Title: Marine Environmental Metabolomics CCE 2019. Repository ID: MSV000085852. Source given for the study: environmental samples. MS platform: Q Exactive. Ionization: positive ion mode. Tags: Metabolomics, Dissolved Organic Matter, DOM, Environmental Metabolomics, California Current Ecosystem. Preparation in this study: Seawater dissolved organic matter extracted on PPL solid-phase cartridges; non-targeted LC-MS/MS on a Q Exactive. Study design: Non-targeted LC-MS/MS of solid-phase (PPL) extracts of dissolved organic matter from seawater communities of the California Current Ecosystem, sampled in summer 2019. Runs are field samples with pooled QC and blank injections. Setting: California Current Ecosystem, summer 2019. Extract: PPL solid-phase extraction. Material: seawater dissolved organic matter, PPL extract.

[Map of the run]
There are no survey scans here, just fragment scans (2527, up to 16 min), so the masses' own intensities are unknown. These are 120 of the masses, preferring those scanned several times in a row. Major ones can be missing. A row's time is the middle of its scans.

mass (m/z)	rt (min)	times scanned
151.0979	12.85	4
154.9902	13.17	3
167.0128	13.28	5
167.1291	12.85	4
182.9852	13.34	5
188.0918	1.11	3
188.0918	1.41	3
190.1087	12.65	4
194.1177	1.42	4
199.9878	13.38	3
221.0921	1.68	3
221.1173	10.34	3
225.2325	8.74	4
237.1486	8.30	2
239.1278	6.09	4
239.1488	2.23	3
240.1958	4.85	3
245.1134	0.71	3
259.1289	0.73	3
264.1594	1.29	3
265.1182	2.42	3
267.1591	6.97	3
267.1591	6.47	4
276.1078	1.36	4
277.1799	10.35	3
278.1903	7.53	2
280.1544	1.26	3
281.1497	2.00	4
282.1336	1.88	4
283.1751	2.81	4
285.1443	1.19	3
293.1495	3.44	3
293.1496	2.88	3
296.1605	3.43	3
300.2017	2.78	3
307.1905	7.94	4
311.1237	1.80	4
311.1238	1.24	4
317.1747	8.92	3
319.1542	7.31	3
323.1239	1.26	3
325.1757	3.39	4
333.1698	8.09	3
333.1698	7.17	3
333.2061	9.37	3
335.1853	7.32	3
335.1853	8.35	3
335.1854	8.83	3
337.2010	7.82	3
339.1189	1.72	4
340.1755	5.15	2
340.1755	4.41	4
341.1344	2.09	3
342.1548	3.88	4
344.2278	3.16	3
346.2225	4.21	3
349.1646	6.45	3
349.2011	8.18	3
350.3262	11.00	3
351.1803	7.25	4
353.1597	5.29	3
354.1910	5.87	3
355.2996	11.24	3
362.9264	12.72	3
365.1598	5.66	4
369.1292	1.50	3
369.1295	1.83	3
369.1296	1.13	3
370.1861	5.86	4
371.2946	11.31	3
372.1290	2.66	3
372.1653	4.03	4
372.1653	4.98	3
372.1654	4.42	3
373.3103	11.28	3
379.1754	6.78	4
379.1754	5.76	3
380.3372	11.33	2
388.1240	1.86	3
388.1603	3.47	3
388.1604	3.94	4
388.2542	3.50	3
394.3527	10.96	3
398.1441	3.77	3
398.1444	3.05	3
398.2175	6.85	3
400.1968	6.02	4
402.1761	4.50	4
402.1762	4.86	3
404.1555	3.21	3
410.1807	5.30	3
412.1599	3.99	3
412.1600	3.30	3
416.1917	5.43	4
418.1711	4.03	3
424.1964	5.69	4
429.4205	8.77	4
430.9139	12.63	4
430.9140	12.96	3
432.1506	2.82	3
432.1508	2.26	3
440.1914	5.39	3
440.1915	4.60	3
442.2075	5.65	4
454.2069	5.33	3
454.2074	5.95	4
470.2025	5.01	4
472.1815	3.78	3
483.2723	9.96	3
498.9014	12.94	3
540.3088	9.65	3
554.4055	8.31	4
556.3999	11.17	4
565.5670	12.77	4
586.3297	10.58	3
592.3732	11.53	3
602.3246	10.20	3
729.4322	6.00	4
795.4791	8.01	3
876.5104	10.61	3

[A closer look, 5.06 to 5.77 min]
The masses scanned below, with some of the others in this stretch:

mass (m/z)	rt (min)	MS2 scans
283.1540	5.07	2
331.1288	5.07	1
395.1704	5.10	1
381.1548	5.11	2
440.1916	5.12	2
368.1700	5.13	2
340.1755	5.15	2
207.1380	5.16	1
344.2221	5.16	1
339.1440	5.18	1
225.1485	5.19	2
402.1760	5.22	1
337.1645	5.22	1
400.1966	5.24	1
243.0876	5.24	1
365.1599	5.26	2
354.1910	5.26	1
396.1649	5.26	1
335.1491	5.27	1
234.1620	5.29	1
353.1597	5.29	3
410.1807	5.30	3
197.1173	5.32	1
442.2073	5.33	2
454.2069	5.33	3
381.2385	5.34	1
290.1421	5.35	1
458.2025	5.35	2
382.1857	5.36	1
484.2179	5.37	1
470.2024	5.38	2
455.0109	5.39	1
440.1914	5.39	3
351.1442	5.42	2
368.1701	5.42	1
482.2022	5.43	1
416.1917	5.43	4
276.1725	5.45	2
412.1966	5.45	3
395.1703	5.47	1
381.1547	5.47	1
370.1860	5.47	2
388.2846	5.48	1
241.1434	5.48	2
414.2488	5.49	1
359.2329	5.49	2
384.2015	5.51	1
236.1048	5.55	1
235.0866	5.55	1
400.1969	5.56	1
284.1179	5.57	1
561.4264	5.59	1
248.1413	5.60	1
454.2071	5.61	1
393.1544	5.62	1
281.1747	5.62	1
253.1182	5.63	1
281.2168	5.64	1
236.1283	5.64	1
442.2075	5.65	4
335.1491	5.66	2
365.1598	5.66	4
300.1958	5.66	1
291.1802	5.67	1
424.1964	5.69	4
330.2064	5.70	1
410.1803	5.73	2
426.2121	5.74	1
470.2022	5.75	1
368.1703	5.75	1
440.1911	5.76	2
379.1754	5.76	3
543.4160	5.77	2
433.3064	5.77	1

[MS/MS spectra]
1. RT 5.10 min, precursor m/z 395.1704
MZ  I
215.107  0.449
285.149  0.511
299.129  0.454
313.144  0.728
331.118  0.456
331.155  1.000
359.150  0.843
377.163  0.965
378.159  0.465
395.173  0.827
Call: Ion C20H27O8+, likely [M+H]+ of C20H26O8; structure open. Likely class: Prenol lipids.
Fragment ions: 395.173 C20H27O8+ precursor; 359.150 C20H23O6+; 331.155 C19H23O5+; 331.118 C18H19O6+; 313.144 C19H21O4+; 299.129 C18H19O4+; 285.149 C18H21O3+; 215.107 C14H15O2+

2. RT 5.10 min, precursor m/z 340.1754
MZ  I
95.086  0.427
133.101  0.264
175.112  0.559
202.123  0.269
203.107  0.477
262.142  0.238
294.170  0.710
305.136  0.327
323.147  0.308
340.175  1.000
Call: Ion formula C17H26NO6+; adduct and structure open.
Fragment ions: 340.175 C17H26NO6+ precursor; 294.170 C16H24NO4+; 203.107 C13H15O2+; 202.123 C13H16NO+; 175.112 C12H15O+; 95.086 C7H11+

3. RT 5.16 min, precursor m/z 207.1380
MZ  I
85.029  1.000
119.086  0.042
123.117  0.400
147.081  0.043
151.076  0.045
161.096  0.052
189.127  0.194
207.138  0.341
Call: Ion formula C13H19O2+; adduct and structure open.
Fragment ions: 207.138 C13H19O2+ precursor; 189.127 C13H17O+; 161.096 C11H13O+; 151.076 C9H11O2+; 147.081 C10H11O+; 123.117 C9H15+; 119.086 C9H11+; 85.029 C4H5O2+

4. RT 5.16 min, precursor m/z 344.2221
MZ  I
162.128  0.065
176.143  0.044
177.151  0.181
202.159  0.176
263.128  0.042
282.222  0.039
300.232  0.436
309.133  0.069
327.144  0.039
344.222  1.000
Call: Ion formula C21H30NO3+; adduct and structure open.
Fragment ions: 344.222 C21H30NO3+ precursor; 300.232 C20H30NO+; 282.222 C20H28N+; 202.159 C14H20N+; 177.151 C12H19N+•; 176.143 C12H18N+; 162.128 C11H16N+

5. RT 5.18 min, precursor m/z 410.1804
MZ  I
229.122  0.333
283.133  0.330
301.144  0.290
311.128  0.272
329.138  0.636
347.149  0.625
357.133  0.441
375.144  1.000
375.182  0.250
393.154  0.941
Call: Ion C20H28NO8+, likely [M+NH4]+ of C20H24O8; structure open.
Fragment ions: 375.144 C20H23O7+; 357.133 C20H21O6+; 347.149 C19H23O6+; 329.138 C19H21O5+; 311.128 C19H19O4+; 301.144 C18H21O4+; 283.133 C18H19O3+; 229.122 C15H17O2+

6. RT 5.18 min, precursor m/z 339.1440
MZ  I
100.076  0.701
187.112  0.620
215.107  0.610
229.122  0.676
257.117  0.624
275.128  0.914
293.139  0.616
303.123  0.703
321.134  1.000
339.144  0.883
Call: Ion C17H23O7+, likely [M+H]+ of C17H22O7; structure open.
Fragment ions: 339.144 C17H23O7+ precursor; 321.134 C17H21O6+; 303.123 C17H19O5+; 293.139 C16H21O5+; 275.128 C16H19O4+; 257.117 C16H17O3+; 229.122 C15H17O2+; 215.107 C14H15O2+; 187.112 C13H15O+

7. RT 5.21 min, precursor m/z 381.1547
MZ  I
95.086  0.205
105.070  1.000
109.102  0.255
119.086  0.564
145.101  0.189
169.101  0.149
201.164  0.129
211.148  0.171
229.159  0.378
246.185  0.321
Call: Ion formula C19H25O8+; adduct and structure open.
Fragment ions: 229.159 C16H21O+; 211.148 C16H19+; 201.164 C15H21+; 169.101 C13H13+; 119.086 C9H11+; 109.102 C8H13+; 105.070 C8H9+; 95.086 C7H11+

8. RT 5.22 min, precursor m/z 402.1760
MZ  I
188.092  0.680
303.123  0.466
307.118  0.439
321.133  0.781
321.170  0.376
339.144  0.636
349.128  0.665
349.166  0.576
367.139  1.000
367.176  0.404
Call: Ion formula C18H28NO9+; adduct and structure open.
Fragment ions: 367.139 C18H23O8+; 339.144 C17H23O7+; 321.133 C17H21O6+; 307.118 C16H19O6+; 303.123 C17H19O5+; 188.092 C8H14NO4+

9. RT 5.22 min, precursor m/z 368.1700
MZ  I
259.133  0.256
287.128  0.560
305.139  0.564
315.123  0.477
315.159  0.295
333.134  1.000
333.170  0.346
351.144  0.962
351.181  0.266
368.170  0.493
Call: Ion formula C18H26NO7+; adduct and structure open.
Fragment ions: 368.170 C18H26NO7+ precursor; 351.144 C18H23O7+; 333.134 C18H21O6+; 315.123 C18H19O5+; 305.139 C17H21O5+; 287.128 C17H19O4+; 259.133 C16H19O3+

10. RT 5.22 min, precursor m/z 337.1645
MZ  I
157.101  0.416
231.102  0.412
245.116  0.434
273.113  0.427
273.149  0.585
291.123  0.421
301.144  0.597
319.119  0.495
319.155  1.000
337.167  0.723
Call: Ion formula C18H25O6+; adduct and structure open.
Fragment ions: 337.167 C18H25O6+ precursor; 319.155 C18H23O5+; 301.144 C18H21O4+; 291.123 C16H19O5+; 273.149 C17H21O3+; 273.113 C16H17O4+; 231.102 C14H15O3+; 157.101 C12H13+

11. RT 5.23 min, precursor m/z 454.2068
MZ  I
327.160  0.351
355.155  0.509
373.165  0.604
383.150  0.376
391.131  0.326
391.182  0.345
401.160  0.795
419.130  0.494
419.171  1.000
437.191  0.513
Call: Ion C22H32NO9+, likely [M+NH4]+ of C22H28O9; structure open. Likely class: Prenol lipids.
Fragment ions: 419.171 C22H27O8+; 401.160 C22H25O7+; 383.150 C22H23O6+; 373.165 C21H25O6+; 355.155 C21H23O5+; 327.160 C20H23O4+

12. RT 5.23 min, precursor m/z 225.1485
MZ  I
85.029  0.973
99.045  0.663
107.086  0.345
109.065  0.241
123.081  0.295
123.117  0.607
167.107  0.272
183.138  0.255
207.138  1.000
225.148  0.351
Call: Ion formula C13H21O3+; adduct and structure open.
Fragment ions: 225.148 C13H21O3+ precursor; 207.138 C13H19O2+; 183.138 C11H19O2+; 167.107 C10H15O2+; 123.117 C9H15+; 123.081 C8H11O+; 109.065 C7H9O+; 107.086 C8H11+; 99.045 C5H7O2+; 85.029 C4H5O2+

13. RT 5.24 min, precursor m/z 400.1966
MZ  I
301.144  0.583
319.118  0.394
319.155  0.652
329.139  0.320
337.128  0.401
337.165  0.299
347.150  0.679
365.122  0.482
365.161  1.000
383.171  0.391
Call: Ion C19H30NO8+, likely [M+NH4]+ of C19H26O8; structure open.
Fragment ions: 383.171 C19H27O8+; 365.161 C19H25O7+; 347.150 C19H23O6+; 337.165 C18H25O6+; 337.128 C17H21O7+; 329.139 C19H21O5+; 319.155 C18H23O5+; 319.118 C17H19O6+; 301.144 C18H21O4+

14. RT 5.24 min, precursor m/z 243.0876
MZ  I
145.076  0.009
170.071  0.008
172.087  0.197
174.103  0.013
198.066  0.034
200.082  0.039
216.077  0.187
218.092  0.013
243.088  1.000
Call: Putatively lumichrome (C12H10N4O2, [M+H]+): Cc1cc2nc3c(O)nc(O)nc3nc2cc1C. Class: Organoheterocyclic compounds > Pteridines and derivatives.
Fragment ions: 243.088 C12H11N4O2+ precursor; 216.077 C11H10N3O2+; 200.082 C11H10N3O+; 198.066 C11H8N3O+; 172.087 C10H10N3+

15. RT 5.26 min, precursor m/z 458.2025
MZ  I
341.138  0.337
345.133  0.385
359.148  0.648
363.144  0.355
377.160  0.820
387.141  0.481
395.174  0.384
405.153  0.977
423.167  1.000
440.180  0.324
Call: Ion C21H32NO10+, likely [M+NH4]+ of C21H28O10; structure open.
Fragment ions: 423.167 C21H27O9+; 377.160 C20H25O7+; 363.144 C19H23O7+; 345.133 C19H21O6+; 341.138 C20H21O5+

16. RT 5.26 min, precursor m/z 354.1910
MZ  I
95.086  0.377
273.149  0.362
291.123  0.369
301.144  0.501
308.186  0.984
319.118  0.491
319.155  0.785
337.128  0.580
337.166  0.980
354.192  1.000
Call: Ion formula C18H28NO6+; adduct and structure open.
Fragment ions: 354.192 C18H28NO6+ precursor; 337.166 C18H25O6+; 319.155 C18H23O5+; 308.186 C17H26NO4+; 301.144 C18H21O4+; 291.123 C16H19O5+; 273.149 C17H21O3+; 95.086 C7H11+

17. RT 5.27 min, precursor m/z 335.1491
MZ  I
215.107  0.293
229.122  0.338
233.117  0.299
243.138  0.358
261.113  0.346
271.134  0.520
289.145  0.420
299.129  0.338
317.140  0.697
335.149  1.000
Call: Ion formula C18H23O6+; adduct and structure open.
Fragment ions: 335.149 C18H23O6+ precursor; 317.140 C18H21O5+; 299.129 C18H19O4+; 289.145 C17H21O4+; 271.134 C17H19O3+; 261.113 C15H17O4+; 243.138 C16H19O2+; 233.117 C14H17O3+; 215.107 C14H15O2+

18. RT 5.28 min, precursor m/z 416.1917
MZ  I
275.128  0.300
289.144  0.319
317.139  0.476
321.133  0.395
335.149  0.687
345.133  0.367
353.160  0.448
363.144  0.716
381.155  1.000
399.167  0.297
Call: Ion C19H30NO9+, likely [M+NH4]+ of C19H26O9; structure open.
Fragment ions: 381.155 C19H25O8+; 363.144 C19H23O7+; 353.160 C18H25O7+; 345.133 C19H21O6+; 335.149 C18H23O6+; 321.133 C17H21O6+; 317.139 C18H21O5+; 289.144 C17H21O4+; 275.128 C16H19O4+

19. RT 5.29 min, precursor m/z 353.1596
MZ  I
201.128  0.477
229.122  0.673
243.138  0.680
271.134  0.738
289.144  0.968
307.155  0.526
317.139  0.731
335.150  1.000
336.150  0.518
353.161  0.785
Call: Ion formula C18H25O7+; adduct and structure open.
Fragment ions: 353.161 C18H25O7+ precursor; 335.150 C18H23O6+; 317.139 C18H21O5+; 307.155 C17H23O5+; 289.144 C17H21O4+; 271.134 C17H19O3+; 243.138 C16H19O2+; 229.122 C15H17O2+; 201.128 C14H17O+

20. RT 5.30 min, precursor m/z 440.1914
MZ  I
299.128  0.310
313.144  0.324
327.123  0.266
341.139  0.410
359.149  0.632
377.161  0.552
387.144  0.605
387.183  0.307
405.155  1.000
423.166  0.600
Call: Ion C21H30NO9+, likely [M+NH4]+ of C21H26O9; structure open.
Fragment ions: 423.166 C21H27O9+; 405.155 C21H25O8+; 387.144 C21H23O7+; 377.161 C20H25O7+; 359.149 C20H23O6+; 341.139 C20H21O5+; 327.123 C19H19O5+; 313.144 C19H21O4+; 299.128 C18H19O4+

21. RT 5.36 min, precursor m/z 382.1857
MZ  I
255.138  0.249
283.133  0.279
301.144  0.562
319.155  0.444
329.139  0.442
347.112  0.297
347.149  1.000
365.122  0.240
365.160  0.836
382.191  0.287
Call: Ion C19H28NO7+, likely [M+NH4]+ of C19H24O7; structure open.
Fragment ions: 382.191 C19H28NO7+ precursor; 365.160 C19H25O7+; 347.149 C19H23O6+; 329.139 C19H21O5+; 319.155 C18H23O5+; 301.144 C18H21O4+; 283.133 C18H19O3+; 255.138 C17H19O2+

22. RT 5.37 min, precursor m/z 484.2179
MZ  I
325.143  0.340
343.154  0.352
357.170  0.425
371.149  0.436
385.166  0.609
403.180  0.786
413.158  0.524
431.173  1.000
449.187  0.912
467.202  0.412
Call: Ion formula C23H34NO10+; adduct and structure open.
Fragment ions: 431.173 C23H27O8+; 385.166 C22H25O6+; 371.149 C21H23O6+; 357.170 C21H25O5+; 343.154 C20H23O5+; 325.143 C20H21O4+

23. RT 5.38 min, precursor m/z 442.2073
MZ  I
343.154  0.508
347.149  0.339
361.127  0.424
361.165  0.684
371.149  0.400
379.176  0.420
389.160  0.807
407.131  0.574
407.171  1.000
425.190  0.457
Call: Ion C21H32NO9+, likely [M+NH4]+ of C21H28O9; structure open.
Fragment ions: 407.171 C21H27O8+; 389.160 C21H25O7+; 379.176 C20H27O7+; 371.149 C21H23O6+; 361.165 C20H25O6+; 347.149 C19H23O6+; 343.154 C20H23O5+

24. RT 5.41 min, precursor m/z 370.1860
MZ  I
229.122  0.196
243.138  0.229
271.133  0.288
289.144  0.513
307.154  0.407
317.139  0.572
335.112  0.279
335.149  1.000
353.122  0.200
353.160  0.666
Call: Ion C18H28NO7+, likely [M+NH4]+ of C18H24O7; structure open.
Fragment ions: 353.160 C18H25O7+; 335.149 C18H23O6+; 317.139 C18H21O5+; 307.154 C17H23O5+; 289.144 C17H21O4+; 271.133 C17H19O3+; 243.138 C16H19O2+; 229.122 C15H17O2+

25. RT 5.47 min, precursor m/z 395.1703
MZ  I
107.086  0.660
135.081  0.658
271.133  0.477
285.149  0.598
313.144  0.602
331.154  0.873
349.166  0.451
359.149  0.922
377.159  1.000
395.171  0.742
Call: Ion formula C20H27O8+; adduct and structure open.
Fragment ions: 395.171 C20H27O8+ precursor; 377.159 C20H25O7+; 359.149 C20H23O6+; 349.166 C19H25O6+; 331.154 C19H23O5+; 313.144 C19H21O4+; 285.149 C18H21O3+; 271.133 C17H19O3+; 135.081 C9H11O+; 107.086 C8H11+

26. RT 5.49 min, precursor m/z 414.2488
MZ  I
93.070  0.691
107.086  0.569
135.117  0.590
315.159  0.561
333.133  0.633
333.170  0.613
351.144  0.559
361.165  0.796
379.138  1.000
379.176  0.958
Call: Ion formula C21H36NO7+; adduct and structure open. A better scan would help confirm this. Some main peaks are unassigned, so the spectrum may be mixed.

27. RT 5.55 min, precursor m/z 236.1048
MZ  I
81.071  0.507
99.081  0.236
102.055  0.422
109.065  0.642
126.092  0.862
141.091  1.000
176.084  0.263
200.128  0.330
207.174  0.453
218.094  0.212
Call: Tentative composition C10H19ClNO3+.
Fragment ions: 218.094 C10H17ClNO2+; 200.128 C10H18NO3+; 176.084 C8H15ClNO+; 141.091 C8H13O2+; 126.092 C7H12NO+; 109.065 C7H9O+; 102.055 C4H8NO2+; 99.081 C6H11O+; 81.071 C6H9+

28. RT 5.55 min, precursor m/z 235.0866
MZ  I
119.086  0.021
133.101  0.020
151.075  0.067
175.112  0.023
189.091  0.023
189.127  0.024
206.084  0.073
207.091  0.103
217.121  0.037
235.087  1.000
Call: Ion C15H11N2O+, likely [M+H]+ of C15H10N2O; structure open.

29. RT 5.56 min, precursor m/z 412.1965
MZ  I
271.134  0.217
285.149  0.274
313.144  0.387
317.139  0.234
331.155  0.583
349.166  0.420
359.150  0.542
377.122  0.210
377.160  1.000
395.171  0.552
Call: Ion C20H30NO8+, likely [M+NH4]+ of C20H26O8; structure open.
Fragment ions: 395.171 C20H27O8+; 377.160 C20H25O7+; 359.150 C20H23O6+; 349.166 C19H25O6+; 331.155 C19H23O5+; 317.139 C18H21O5+; 313.144 C19H21O4+; 285.149 C18H21O3+; 271.134 C17H19O3+

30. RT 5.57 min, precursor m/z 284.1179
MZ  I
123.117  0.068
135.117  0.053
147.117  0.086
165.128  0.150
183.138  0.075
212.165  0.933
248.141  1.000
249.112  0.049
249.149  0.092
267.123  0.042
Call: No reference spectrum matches. Formula: undetermined. Mass differences fit HCl to 248.141. Small ions: 165.128 C11H17O+, 147.117 C11H15+, 135.117 C10H15+, 123.117 C9H15+.

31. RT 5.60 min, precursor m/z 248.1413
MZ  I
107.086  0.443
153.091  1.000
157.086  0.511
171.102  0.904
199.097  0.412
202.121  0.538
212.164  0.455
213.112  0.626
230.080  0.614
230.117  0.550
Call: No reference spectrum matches. Formula: undetermined. Mass differences fit HCl to 212.164. Small ions: 107.086 C8H11+.

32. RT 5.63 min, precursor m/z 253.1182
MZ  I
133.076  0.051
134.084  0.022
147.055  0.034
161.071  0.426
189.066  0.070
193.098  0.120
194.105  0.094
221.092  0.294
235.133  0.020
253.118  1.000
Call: Ion C12H17N2O4+, likely [M+H]+ of C12H16N2O4; structure open.
Fragment ions: 253.118 C12H17N2O4+ precursor; 221.092 C11H13N2O3+; 194.105 C10H14N2O2+•; 193.098 C10H13N2O2+; 189.066 C10H9N2O2+; 161.071 C9H9N2O+; 147.055 C8H7N2O+; 133.076 C8H9N2+
Candidates for C12H16N2O4 [M+H]+, with the chance of each: 0.11 methyl 3-[5-(3-methoxy-3-oxopropyl)pyrazin-2-yl]propanoate, COC(=O)CCc1cnc(CCC(=O)OC)cn1; 0.89 none of these

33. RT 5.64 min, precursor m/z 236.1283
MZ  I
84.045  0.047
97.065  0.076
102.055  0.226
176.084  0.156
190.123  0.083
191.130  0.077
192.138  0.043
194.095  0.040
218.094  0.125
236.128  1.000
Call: Ion formula C13H18NO3+; adduct and structure open.
Fragment ions: 236.128 C13H18NO3+ precursor; 218.094 C13H14O3+•; 194.095 C11H14O3+•; 192.138 C12H18NO+; 191.130 C12H17NO+•; 190.123 C12H16NO+; 176.084 C11H12O2+•; 102.055 C4H8NO2+; 97.065 C6H9O+; 84.045 C4H6NO+

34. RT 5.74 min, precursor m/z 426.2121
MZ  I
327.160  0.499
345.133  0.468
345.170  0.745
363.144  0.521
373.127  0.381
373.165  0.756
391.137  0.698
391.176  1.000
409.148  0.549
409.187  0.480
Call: Ion C21H32NO8+, likely [M+NH4]+ of C21H28O8; structure open.
Fragment ions: 409.187 C21H29O8+; 391.176 C21H27O7+; 373.165 C21H25O6+; 363.144 C19H23O7+; 345.170 C20H25O5+; 327.160 C20H23O4+

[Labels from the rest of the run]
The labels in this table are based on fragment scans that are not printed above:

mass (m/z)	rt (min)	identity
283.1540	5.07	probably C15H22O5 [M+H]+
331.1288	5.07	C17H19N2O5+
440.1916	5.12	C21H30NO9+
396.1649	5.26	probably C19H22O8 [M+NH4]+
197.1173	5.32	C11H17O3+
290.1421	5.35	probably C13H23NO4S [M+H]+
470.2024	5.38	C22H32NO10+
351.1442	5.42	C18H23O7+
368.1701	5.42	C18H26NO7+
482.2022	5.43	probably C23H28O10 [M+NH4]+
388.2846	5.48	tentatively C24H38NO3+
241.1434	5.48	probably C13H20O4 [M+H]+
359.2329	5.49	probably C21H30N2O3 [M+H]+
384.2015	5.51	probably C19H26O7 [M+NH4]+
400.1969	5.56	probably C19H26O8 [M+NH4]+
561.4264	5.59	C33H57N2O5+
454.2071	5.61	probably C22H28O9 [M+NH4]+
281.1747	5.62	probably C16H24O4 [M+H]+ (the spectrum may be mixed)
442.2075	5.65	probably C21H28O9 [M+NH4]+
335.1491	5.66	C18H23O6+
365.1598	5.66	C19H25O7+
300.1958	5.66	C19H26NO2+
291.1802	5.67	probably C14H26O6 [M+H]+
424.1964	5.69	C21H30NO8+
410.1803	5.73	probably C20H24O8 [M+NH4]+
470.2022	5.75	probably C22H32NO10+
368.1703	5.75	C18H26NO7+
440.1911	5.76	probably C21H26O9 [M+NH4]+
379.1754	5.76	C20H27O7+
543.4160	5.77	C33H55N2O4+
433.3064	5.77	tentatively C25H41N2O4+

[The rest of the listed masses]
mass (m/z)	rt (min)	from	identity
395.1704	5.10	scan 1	probably C20H26O8 [M+H]+
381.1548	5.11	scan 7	C19H25O8+
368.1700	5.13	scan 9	C18H26NO7+
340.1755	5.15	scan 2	C17H26NO6+
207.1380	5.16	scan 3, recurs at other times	C13H19O2+ (perhaps background, or a peak's tail)
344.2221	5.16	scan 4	C21H30NO3+
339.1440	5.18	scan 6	probably C17H22O7 [M+H]+
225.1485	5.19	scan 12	C13H21O3+
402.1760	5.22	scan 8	C18H28NO9+
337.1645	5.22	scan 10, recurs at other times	C18H25O6+ (perhaps background, or a peak's tail)
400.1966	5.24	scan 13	probably C19H26O8 [M+NH4]+
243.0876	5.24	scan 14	putatively lumichrome, C12H10N4O2 [M+H]+
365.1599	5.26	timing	probably [M+H-H2O]+ of the molecule that gives 400.1966 (C19H26O8)
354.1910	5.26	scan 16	C18H28NO6+
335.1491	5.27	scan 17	C18H23O6+
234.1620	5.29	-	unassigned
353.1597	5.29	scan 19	C18H25O7+
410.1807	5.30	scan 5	probably C20H24O8 [M+NH4]+
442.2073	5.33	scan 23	probably C21H28O9 [M+NH4]+
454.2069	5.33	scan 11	probably C22H28O9 [M+NH4]+
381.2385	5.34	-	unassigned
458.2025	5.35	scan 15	probably C21H28O10 [M+NH4]+
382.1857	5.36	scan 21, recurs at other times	probably C19H24O7 [M+NH4]+ (perhaps background, or a peak's tail)
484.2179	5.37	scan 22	C23H34NO10+
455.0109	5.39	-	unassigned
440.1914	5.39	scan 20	probably C21H26O9 [M+NH4]+
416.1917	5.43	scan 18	probably C19H26O9 [M+NH4]+
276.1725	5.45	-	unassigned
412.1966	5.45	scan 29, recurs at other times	probably C20H26O8 [M+NH4]+ (perhaps background, or a peak's tail)
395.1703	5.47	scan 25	C20H27O8+
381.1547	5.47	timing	probably [M+H-H2O]+ of the molecule that gives 416.1917 (C19H26O9)
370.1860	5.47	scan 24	probably C18H24O7 [M+NH4]+
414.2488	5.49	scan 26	probably C21H36NO7+ (the spectrum may be mixed)
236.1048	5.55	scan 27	tentatively C10H19ClNO3+
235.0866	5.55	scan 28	probably C15H10N2O [M+H]+
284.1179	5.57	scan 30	unassigned
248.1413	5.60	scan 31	unassigned
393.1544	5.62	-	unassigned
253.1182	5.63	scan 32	probably C12H16N2O4 [M+H]+
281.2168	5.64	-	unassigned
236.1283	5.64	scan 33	C13H18NO3+
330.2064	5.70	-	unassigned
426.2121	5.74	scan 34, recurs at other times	probably C21H28O8 [M+NH4]+ (perhaps background, or a peak's tail)

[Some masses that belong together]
- At 5.24 min, 2 masses probably come from one molecule, C19H26O8: 400.1966 [M+NH4]+ and 365.1599 [M+H-H2O]+.
- At 5.43 min, 2 masses probably come from one molecule, C19H26O9: 416.1917 [M+NH4]+ and 381.1547 [M+H-H2O]+.